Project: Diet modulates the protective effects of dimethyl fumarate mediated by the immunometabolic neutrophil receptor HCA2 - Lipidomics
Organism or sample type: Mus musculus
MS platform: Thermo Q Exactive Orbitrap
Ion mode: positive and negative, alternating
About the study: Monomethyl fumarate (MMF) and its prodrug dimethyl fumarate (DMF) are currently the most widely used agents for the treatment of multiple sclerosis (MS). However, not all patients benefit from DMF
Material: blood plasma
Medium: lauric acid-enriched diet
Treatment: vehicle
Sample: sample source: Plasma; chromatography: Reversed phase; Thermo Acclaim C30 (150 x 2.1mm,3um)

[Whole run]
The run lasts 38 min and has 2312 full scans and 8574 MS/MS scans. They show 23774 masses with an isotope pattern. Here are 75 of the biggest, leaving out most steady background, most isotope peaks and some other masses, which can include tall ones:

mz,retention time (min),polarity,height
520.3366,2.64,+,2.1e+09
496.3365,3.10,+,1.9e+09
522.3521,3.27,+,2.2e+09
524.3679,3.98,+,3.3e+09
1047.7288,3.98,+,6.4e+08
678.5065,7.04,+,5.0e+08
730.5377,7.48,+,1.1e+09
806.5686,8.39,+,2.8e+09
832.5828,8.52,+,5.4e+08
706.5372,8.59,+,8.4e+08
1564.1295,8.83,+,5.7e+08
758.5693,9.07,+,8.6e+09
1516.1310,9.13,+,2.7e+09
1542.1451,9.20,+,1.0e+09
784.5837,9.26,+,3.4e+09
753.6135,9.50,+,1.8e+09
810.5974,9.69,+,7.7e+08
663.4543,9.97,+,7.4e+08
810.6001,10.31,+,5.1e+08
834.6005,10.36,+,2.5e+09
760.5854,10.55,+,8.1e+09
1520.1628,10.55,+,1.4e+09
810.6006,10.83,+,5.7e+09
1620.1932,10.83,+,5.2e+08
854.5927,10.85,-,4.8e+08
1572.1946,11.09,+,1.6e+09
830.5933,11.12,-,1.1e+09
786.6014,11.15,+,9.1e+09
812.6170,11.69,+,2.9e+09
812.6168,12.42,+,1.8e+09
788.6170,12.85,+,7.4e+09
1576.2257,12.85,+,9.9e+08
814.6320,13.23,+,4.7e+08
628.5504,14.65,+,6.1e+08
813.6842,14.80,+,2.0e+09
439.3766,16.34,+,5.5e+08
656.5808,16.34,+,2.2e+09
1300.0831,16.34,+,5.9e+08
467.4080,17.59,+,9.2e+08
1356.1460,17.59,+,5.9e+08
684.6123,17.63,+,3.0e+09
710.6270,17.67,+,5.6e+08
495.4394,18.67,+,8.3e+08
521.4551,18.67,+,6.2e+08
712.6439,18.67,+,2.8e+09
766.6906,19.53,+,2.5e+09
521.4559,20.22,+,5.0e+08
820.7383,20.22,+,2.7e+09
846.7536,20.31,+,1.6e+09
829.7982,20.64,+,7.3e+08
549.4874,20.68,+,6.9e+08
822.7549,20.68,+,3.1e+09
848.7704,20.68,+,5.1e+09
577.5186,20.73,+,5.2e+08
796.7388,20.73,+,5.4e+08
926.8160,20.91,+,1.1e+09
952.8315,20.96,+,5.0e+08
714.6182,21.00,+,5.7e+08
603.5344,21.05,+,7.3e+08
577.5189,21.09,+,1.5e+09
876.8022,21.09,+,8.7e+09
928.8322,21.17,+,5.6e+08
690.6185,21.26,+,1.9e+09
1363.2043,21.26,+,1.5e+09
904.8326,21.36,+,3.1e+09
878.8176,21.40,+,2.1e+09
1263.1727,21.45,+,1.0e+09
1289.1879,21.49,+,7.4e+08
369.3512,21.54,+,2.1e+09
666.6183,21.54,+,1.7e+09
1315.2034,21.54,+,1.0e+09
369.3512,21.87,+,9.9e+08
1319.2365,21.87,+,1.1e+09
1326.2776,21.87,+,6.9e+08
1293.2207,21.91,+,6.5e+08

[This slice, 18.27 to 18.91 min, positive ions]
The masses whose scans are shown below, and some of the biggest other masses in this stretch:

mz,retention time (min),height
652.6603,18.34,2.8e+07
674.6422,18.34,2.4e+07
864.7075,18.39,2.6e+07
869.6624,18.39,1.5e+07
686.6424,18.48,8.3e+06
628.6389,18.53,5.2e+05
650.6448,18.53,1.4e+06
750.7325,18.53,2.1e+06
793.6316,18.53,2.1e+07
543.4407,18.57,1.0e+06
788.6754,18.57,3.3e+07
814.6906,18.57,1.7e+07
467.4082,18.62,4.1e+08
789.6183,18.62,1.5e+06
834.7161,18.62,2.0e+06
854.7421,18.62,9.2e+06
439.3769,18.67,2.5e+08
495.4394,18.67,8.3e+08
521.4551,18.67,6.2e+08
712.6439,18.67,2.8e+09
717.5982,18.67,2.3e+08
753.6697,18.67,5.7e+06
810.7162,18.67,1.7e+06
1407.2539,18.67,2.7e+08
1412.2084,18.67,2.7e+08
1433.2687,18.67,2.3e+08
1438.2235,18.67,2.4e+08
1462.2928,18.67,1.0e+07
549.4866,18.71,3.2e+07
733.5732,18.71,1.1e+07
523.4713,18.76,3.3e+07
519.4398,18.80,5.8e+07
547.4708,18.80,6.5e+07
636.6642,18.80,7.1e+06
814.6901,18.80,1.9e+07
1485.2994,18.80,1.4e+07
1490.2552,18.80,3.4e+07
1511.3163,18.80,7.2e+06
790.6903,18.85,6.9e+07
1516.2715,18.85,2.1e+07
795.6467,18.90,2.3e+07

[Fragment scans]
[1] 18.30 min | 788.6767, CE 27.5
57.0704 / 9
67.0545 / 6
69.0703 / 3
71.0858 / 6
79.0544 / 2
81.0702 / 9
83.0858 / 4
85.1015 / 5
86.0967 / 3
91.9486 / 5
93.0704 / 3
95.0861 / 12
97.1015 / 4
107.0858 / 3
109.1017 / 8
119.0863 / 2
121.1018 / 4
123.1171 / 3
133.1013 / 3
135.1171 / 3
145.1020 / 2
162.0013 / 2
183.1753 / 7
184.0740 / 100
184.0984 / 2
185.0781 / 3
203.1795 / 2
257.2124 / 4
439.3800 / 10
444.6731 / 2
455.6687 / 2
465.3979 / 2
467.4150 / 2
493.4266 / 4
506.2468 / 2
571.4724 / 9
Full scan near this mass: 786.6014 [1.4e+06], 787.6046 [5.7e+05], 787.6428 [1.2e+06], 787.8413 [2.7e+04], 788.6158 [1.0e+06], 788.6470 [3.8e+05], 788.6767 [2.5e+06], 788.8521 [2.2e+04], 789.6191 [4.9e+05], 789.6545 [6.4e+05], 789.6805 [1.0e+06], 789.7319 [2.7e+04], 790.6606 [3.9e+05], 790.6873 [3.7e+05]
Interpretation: Small ions: 109.1017 C8H13+, 95.0861 C7H11+, 81.0702 C6H9+, 71.0858 C5H11+, 67.0545 C5H7+, 57.0704 C4H9+. Formula: undetermined. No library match.

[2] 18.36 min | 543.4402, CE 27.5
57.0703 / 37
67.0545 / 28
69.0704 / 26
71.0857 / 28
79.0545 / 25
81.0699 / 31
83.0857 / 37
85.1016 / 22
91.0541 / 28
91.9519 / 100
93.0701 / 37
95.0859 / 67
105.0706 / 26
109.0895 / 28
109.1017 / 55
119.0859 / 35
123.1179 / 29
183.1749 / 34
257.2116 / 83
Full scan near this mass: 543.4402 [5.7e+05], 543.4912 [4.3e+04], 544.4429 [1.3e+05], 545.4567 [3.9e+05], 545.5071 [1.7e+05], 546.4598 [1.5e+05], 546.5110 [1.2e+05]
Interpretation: Small ions: 123.1179 C9H15+, 119.0859 C9H11+, 109.1017 C8H13+, 105.0706 C8H9+, 95.0859 C7H11+, 93.0701 C7H9+, 85.1016 C6H13+, 83.0857 C6H11+, 81.0699 C6H9+, 79.0545 C6H7+, 71.0857 C5H11+, 69.0704 C5H9+, 67.0545 C5H7+, 57.0703 C4H9+. Formula: undetermined. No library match.

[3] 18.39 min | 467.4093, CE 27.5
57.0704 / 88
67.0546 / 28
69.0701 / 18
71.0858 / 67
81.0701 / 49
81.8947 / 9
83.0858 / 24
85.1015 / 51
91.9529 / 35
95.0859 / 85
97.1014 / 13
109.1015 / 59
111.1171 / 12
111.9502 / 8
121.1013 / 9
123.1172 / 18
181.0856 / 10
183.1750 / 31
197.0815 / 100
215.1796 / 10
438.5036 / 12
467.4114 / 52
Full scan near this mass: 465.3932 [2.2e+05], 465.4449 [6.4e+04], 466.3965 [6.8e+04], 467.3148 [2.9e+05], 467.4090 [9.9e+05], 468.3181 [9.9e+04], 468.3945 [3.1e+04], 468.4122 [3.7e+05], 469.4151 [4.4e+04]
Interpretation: Best ion formula, uncertain: C29H55O4+. May be an in-source fragment. Confidence 0.79.
Annotated peaks:
m/z 57.0704 C4H9+
m/z 67.0546 C5H7+
m/z 69.0701 C5H9+
m/z 71.0858 C5H11+
m/z 81.0701 C6H9+
m/z 83.0858 C6H11+
m/z 85.1015 C6H13+
m/z 95.0859 C7H11+
m/z 97.1014 C7H13+
m/z 109.1015 C8H13+
m/z 111.1171 C8H15+
m/z 121.1013 C9H13+
m/z 123.1172 C9H15+
m/z 181.0856 C10H13O3+
m/z 183.1750 C12H23O+
m/z 215.1796 C16H23+
m/z 467.4114 C29H55O4+ precursor

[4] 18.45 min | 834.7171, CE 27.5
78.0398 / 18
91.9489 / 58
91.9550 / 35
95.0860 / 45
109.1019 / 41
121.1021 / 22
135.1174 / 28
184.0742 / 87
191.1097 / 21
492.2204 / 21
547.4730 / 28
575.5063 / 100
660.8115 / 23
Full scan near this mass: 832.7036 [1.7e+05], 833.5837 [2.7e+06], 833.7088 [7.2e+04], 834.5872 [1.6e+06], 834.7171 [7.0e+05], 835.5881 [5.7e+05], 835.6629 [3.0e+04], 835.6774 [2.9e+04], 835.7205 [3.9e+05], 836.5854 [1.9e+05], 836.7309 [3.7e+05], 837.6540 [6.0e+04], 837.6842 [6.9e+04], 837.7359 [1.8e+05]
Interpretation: Small ions: 135.1174 C10H15+, 121.1021 C9H13+, 109.1019 C8H13+, 95.0860 C7H11+. Formula: undetermined. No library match. The spectrum may be mixed.

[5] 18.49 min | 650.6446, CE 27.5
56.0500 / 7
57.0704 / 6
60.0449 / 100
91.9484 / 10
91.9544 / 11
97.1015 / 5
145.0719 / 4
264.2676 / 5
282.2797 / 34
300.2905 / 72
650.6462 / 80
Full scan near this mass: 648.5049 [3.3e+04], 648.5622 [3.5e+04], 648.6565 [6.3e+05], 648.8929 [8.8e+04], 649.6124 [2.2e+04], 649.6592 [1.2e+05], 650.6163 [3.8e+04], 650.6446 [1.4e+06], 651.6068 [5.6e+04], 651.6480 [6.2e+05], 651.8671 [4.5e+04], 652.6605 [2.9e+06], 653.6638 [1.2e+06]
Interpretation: The ion is C42H84NO3+. Confidence 0.98. Likely class: Sphingolipids.
Annotated peaks:
m/z 56.0500 C3H6N+
m/z 57.0704 C4H9+
m/z 60.0449 C2H6NO+
m/z 97.1015 C7H13+
m/z 264.2676 C18H34N+
m/z 282.2797 C18H36NO+
m/z 300.2905 C18H38NO2+
m/z 650.6462 C42H84NO3+ precursor

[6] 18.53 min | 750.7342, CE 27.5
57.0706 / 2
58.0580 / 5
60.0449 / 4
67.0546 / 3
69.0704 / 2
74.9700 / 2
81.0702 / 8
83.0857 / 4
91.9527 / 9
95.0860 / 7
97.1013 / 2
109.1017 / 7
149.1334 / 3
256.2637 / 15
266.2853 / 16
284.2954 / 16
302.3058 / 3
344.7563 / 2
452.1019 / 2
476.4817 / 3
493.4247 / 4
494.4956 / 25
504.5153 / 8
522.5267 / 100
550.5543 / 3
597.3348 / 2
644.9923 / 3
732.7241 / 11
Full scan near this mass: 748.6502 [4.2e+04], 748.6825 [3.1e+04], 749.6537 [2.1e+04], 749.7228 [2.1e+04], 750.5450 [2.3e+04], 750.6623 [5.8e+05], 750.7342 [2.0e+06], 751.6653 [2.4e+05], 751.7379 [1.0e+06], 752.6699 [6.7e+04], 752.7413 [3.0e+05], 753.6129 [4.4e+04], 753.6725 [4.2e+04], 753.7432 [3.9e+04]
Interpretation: Likely the lipid Cer 48:1;O3 (C48H95NO4, [M+H]+). Confidence 0.83.
Annotated peaks:
m/z 60.0449 C2H6NO+
m/z 81.0702 C6H9+
m/z 95.0860 C7H11+
m/z 109.1017 C8H13+
m/z 256.2637 C16H34NO+
m/z 266.2853 C18H36N+
m/z 284.2954 C18H38NO+
m/z 494.4956 C32H64NO2+
m/z 504.5153 C34H66NO+
m/z 522.5267 C34H68NO2+
m/z 732.7241 C48H94NO3+ (loss of H2O)

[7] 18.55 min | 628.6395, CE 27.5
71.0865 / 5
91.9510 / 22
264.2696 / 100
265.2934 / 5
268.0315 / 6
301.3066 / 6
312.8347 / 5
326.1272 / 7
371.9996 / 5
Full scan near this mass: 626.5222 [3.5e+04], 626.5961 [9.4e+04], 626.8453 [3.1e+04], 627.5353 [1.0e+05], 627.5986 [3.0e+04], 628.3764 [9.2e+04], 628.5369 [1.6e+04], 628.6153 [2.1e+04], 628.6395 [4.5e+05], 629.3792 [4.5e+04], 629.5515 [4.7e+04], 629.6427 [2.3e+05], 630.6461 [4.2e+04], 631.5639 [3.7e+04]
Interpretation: Best ion formula, uncertain: C43H82NO+. This ion alone may not settle the call. Confidence 0.71.
Annotated peaks:
m/z 71.0865 C5H11+
m/z 264.2696 C18H34N+

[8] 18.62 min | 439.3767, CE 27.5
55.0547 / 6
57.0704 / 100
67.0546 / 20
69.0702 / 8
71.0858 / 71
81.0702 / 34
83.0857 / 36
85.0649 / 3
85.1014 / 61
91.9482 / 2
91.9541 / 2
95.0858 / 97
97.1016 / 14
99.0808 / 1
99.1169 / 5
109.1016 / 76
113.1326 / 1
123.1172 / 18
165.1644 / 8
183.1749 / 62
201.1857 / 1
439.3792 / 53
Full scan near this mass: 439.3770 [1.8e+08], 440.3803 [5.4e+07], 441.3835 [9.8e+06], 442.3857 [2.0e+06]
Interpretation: Likely formula C27H52O5 ([M+H-H2O]+, ion C27H51O4+). Confidence 0.93.
Annotated peaks:
m/z 55.0547 C4H7+
m/z 57.0704 C4H9+
m/z 67.0546 C5H7+
m/z 69.0702 C5H9+
m/z 71.0858 C5H11+
m/z 81.0702 C6H9+
m/z 83.0857 C6H11+
m/z 85.1014 C6H13+
m/z 95.0858 C7H11+
m/z 97.1016 C7H13+
m/z 99.1169 C7H15+
m/z 109.1016 C8H13+
m/z 123.1172 C9H15+
m/z 165.1644 C12H21+
m/z 183.1749 C12H23O+
m/z 439.3792 C27H51O4+ precursor

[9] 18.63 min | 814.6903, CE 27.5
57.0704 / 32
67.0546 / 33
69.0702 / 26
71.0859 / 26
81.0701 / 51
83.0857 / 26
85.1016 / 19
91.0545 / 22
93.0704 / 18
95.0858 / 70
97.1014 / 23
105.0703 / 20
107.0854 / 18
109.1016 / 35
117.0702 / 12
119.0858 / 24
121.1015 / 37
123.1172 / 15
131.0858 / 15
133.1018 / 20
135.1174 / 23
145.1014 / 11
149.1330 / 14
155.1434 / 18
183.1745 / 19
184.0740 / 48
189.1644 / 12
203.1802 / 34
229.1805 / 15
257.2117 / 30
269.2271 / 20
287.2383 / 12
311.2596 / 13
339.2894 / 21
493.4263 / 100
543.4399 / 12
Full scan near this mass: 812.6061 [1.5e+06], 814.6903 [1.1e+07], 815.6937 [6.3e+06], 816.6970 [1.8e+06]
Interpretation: triacylglycerol; TG 48:5; C51H88O6; [M+NH4]+. Only the total of carbons and double bonds is known.
Annotated peaks:
m/z 57.0704 C4H9+
m/z 67.0546 C5H7+
m/z 69.0702 C5H9+
m/z 71.0859 C5H11+
m/z 81.0701 C6H9+
m/z 83.0857 C6H11+
m/z 85.1016 C6H13+
m/z 91.0545 C7H7+
m/z 93.0704 C7H9+
m/z 95.0858 C7H11+
m/z 97.1014 C7H13+
m/z 105.0703 C8H9+
m/z 107.0854 C8H11+
m/z 109.1016 C8H13+
m/z 117.0702 C9H9+
m/z 119.0858 C9H11+
m/z 121.1015 C9H13+
m/z 123.1172 C9H15+
m/z 131.0858 C10H11+
m/z 133.1018 C10H13+
m/z 135.1174 C10H15+
m/z 145.1014 C11H13+
m/z 149.1330 C11H17+
m/z 155.1434 C10H19O+
m/z 183.1745 C12H23O+
m/z 189.1644 C14H21+
m/z 203.1802 C15H23+
m/z 229.1805 C13H25O3+
m/z 257.2117 C15H29O3+
m/z 269.2271 C20H29+
m/z 287.2383 C20H31O+
m/z 311.2596 C19H35O3+
m/z 339.2894 C21H39O3+
m/z 493.4263 C31H57O4+
m/z 543.4399 C35H59O4+

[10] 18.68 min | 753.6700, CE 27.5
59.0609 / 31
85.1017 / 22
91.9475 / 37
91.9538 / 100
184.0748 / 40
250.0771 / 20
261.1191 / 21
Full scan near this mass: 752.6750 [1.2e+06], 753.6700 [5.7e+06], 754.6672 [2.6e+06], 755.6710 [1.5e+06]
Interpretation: Small ions: 85.1017 C6H13+, 59.0609 C2H7N2+. Formula: undetermined. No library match.

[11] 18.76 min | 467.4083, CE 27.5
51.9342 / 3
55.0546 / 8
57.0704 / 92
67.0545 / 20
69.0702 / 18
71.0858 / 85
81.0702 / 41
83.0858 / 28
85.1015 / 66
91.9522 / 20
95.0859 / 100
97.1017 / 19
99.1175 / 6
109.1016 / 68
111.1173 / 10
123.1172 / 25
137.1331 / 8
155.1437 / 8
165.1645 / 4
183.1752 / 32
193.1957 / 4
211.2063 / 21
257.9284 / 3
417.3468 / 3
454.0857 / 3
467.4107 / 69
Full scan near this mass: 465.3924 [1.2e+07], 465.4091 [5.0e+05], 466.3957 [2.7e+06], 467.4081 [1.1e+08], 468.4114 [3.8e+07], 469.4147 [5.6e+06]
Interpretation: Best ion formula, uncertain: C29H55O4+.
Annotated peaks:
m/z 55.0546 C4H7+
m/z 57.0704 C4H9+
m/z 67.0545 C5H7+
m/z 69.0702 C5H9+
m/z 71.0858 C5H11+
m/z 81.0702 C6H9+
m/z 83.0858 C6H11+
m/z 85.1015 C6H13+
m/z 95.0859 C7H11+
m/z 97.1017 C7H13+
m/z 99.1175 C7H15+
m/z 109.1016 C8H13+
m/z 111.1173 C8H15+
m/z 123.1172 C9H15+
m/z 137.1331 C10H17+
m/z 155.1437 C10H19O+
m/z 165.1645 C12H21+
m/z 183.1752 C12H23O+
m/z 211.2063 C14H27O+
m/z 467.4107 C29H55O4+ precursor

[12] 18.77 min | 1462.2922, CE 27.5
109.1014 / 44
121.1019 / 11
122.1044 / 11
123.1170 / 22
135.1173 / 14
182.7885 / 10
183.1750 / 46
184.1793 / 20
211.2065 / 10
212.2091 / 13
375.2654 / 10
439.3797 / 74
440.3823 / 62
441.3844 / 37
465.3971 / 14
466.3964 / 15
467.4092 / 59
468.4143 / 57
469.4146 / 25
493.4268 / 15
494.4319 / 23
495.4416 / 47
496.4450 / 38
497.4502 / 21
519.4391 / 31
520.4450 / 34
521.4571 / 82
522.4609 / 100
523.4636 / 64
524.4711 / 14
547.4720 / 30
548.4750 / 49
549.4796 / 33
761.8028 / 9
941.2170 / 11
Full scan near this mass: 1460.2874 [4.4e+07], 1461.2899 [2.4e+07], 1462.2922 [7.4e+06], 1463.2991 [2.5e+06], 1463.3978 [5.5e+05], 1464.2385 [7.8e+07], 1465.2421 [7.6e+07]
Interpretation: Small ions: 135.1173 C10H15+, 123.1170 C9H15+, 121.1019 C9H13+, 109.1014 C8H13+. Formula: undetermined. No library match.

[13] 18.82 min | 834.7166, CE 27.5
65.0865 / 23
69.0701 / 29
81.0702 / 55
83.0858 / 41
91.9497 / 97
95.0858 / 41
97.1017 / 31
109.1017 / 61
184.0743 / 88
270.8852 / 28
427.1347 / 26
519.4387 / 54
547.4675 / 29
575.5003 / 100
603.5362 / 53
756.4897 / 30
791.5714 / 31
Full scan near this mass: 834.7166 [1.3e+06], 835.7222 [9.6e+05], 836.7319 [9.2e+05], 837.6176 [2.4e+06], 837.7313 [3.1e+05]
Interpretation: Small ions: 109.1017 C8H13+, 97.1017 C7H13+, 95.0858 C7H11+, 83.0858 C6H11+, 81.0702 C6H9+, 69.0701 C5H9+. Formula: undetermined. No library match.

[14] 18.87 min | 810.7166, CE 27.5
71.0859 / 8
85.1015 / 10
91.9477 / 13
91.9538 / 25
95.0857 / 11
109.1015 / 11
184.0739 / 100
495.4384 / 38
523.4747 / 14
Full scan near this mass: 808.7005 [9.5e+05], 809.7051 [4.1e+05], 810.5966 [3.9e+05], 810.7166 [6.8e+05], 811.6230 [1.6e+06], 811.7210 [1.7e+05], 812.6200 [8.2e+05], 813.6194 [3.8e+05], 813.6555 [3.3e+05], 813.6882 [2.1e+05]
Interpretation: Small ions: 109.1015 C8H13+, 95.0857 C7H11+, 85.1015 C6H13+, 71.0859 C5H11+. Formula: undetermined. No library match.

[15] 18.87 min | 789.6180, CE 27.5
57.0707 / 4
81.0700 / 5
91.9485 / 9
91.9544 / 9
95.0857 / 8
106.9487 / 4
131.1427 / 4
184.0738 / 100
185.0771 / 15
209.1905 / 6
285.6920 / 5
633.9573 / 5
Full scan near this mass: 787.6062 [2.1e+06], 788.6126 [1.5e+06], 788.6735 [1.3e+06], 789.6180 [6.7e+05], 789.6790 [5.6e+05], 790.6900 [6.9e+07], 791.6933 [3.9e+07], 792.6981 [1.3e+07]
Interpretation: Likely the lipid PC 36:1 (C44H86NO8P, [M+H]+). What was isolated is the M+1 isotope of that ion. Confidence 0.77.

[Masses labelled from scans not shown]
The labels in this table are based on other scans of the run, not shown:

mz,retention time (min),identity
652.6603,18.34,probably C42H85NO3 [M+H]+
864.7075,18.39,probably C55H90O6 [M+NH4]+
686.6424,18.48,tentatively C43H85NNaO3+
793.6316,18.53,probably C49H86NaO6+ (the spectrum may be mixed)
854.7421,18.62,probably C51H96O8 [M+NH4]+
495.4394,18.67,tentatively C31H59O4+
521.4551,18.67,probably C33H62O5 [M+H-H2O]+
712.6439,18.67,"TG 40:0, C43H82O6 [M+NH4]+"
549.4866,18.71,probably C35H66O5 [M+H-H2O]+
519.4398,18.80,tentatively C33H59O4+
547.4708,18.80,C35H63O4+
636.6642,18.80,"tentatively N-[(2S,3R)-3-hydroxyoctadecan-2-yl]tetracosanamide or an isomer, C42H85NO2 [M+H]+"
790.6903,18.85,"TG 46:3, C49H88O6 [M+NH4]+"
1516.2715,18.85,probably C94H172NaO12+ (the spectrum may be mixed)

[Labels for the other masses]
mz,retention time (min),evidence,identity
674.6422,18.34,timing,probably [M+Na]+ of the molecule that gives 652.6603 (C42H85NO3)
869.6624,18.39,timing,probably [M+Na]+ of the molecule that gives 864.7075 (C55H90O6)
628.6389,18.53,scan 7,tentatively C43H82NO+
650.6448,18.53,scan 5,C42H84NO3+
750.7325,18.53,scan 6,"likely Cer 48:1;O3, C48H95NO4 [M+H]+"
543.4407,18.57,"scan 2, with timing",probably an in-source fragment of the molecule that gives 814.6906 (TG 48:5)
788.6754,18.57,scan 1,unknown
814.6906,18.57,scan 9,"TG 48:5, C51H88O6 [M+NH4]+"
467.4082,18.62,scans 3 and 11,tentatively C29H55O4+
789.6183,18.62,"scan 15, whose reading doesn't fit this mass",unknown
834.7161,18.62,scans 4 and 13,unknown
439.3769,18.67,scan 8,probably C27H52O5 [M+H-H2O]+
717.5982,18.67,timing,probably [M+Na]+ of the molecule that gives 712.6439 (TG 40:0)
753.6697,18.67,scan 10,unknown
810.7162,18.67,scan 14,unknown
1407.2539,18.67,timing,probably [2M+NH4]+ of the molecule that gives 712.6439 (TG 40:0)
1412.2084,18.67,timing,probably [2M+Na]+ of the molecule that gives 712.6439 (TG 40:0)
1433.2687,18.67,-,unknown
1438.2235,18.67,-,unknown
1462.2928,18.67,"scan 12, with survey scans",probably an isotope peak of 1459.2839
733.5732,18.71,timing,probably [M+K]+ of the molecule that gives 712.6439 (TG 40:0)
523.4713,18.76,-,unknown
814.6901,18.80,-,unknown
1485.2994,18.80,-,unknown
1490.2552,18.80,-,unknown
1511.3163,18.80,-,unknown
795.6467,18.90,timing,probably [M+Na]+ of the molecule that gives 790.6903 (TG 46:3)

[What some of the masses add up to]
- At 18.34 min, 2 masses probably come from one molecule, C42H85NO3: 652.6603 [M+H]+ and 674.6422 [M+Na]+.
- At 18.39 min, 2 masses probably come from one molecule, C55H90O6: 864.7075 [M+NH4]+ and 869.6624 [M+Na]+.
- At 18.57 min, 2 masses probably come from one molecule, TG 48:5 (C51H88O6): 814.6906 [M+NH4]+ and 543.4407 fragment.
- At 18.67 min, 5 masses probably come from one molecule, TG 40:0 (C43H82O6): 712.6439 [M+NH4]+, 717.5982 [M+Na]+, 733.5732 [M+K]+, 1412.2084 [2M+Na]+ and 1407.2539 [2M+NH4]+.
- At 18.85 min, 2 masses probably come from one molecule, TG 46:3 (C49H88O6): 790.6903 [M+NH4]+ and 795.6467 [M+Na]+.